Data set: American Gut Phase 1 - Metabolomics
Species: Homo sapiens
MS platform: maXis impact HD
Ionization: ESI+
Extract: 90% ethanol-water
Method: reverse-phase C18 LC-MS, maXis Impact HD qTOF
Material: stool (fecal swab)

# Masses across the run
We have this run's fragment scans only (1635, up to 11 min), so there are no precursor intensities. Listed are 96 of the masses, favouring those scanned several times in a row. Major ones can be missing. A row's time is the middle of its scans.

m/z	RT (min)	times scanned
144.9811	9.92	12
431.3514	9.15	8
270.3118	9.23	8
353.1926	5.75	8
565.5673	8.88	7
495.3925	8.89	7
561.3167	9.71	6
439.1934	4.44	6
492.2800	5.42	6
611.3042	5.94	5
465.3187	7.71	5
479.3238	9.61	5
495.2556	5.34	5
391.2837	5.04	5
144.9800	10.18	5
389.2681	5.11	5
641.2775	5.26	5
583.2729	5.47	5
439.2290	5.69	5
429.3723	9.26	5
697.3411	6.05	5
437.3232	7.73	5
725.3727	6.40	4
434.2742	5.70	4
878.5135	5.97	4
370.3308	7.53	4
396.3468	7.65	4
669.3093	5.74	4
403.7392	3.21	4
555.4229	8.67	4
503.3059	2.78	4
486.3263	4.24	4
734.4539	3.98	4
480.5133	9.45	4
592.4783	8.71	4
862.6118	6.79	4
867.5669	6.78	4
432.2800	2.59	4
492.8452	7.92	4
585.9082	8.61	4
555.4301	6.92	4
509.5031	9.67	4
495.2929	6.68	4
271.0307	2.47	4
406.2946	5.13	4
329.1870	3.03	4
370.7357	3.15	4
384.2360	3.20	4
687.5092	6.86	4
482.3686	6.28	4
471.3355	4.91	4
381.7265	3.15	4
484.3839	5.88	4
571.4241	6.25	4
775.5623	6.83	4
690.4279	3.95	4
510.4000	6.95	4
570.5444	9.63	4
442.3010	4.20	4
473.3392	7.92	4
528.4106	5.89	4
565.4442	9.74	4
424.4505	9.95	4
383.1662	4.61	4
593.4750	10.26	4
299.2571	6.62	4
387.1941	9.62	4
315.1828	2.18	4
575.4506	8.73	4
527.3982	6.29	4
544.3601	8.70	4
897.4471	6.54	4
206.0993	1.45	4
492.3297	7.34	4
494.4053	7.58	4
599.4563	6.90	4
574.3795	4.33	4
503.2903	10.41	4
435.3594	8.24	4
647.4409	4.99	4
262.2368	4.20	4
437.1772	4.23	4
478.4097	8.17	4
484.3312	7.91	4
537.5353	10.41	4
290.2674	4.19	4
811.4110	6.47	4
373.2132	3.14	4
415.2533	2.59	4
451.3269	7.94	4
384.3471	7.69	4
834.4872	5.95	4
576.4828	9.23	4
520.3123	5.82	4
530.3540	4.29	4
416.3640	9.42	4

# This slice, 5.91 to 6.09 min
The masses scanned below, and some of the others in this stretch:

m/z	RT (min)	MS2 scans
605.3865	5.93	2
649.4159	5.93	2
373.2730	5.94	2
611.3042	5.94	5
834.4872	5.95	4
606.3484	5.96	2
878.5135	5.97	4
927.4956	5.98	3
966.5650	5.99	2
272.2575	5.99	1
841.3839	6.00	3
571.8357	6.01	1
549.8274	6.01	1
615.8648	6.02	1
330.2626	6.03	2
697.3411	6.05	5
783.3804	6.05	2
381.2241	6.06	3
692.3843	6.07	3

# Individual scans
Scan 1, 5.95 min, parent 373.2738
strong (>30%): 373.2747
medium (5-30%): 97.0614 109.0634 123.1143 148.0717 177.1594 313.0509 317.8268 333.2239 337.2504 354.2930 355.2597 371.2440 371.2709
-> Best ion formula, uncertain: C24H37O3+.

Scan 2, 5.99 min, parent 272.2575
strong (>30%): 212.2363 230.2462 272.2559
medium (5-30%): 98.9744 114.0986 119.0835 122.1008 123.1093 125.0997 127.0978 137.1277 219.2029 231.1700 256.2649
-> Mass differences fit C2H2O to 230.2462, C2H4O2 to 212.2363. Ranked ion formulas (unconfirmed): C16H34NO2+ 0.19.

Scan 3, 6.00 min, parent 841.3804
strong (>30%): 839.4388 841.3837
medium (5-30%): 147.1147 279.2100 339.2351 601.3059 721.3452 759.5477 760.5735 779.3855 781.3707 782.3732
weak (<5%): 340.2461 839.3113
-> Best ion formula, uncertain: C39H62NaO18+. This ion alone may not settle the call.

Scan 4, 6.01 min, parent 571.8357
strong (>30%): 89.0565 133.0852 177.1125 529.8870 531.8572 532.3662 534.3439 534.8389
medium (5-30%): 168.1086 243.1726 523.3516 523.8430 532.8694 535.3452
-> No annotation.

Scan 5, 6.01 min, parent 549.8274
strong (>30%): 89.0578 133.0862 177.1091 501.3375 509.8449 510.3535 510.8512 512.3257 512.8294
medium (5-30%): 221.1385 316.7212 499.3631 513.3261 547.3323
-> Small ions: 133.0862 C6H13O3+.

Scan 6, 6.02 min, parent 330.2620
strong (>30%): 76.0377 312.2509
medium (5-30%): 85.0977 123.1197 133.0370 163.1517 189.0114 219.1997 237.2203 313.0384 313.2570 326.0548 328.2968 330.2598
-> [M+H]+ of C18H35NO4; a weak lead is 3-hydroxyhexadecanoyl glycine, CCCCCCCCCCCCCC(O)CC(=O)NCC(=O)O or something close to it. This scan alone may not settle the call. (p = 0.52).
Candidates for C18H35NO4 [M+H]+, with the chance of each:
0.18 3-hydroxyhexadecanoyl glycine, CCCCCCCCCCCCCC(O)CC(=O)NCC(=O)O
0.82 none of these
Annotated peaks:
237.2203 C16H29O+ loss of C2H7NO3
312.2509 C18H34NO3+ loss of H2O
330.2598 C18H36NO4+ (precursor)

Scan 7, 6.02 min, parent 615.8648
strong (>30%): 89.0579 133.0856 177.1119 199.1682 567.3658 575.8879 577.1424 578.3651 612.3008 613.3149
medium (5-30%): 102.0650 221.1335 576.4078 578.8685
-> Small ions: 102.0650 C3H8N3O+.

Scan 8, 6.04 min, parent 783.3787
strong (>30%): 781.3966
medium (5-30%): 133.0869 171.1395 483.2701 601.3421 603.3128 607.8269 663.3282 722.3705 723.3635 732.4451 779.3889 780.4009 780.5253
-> Mass differences fit C6H12O6 to 603.3128.

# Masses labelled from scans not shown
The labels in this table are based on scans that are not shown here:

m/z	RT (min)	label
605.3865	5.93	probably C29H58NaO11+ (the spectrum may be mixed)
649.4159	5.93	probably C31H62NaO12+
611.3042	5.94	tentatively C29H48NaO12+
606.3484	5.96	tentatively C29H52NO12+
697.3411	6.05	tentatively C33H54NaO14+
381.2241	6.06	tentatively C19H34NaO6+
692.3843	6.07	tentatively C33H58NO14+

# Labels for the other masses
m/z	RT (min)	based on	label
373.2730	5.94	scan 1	tentatively C24H37O3+
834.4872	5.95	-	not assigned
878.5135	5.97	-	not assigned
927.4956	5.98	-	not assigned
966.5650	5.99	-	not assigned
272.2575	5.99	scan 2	not assigned
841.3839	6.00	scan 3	tentatively C39H62NaO18+
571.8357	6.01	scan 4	not assigned
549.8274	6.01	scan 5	not assigned
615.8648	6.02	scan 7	not assigned
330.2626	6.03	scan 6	tentatively 3-hydroxyhexadecanoyl glycine or an isomer, C18H35NO4 [M+H]+
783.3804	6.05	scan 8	not assigned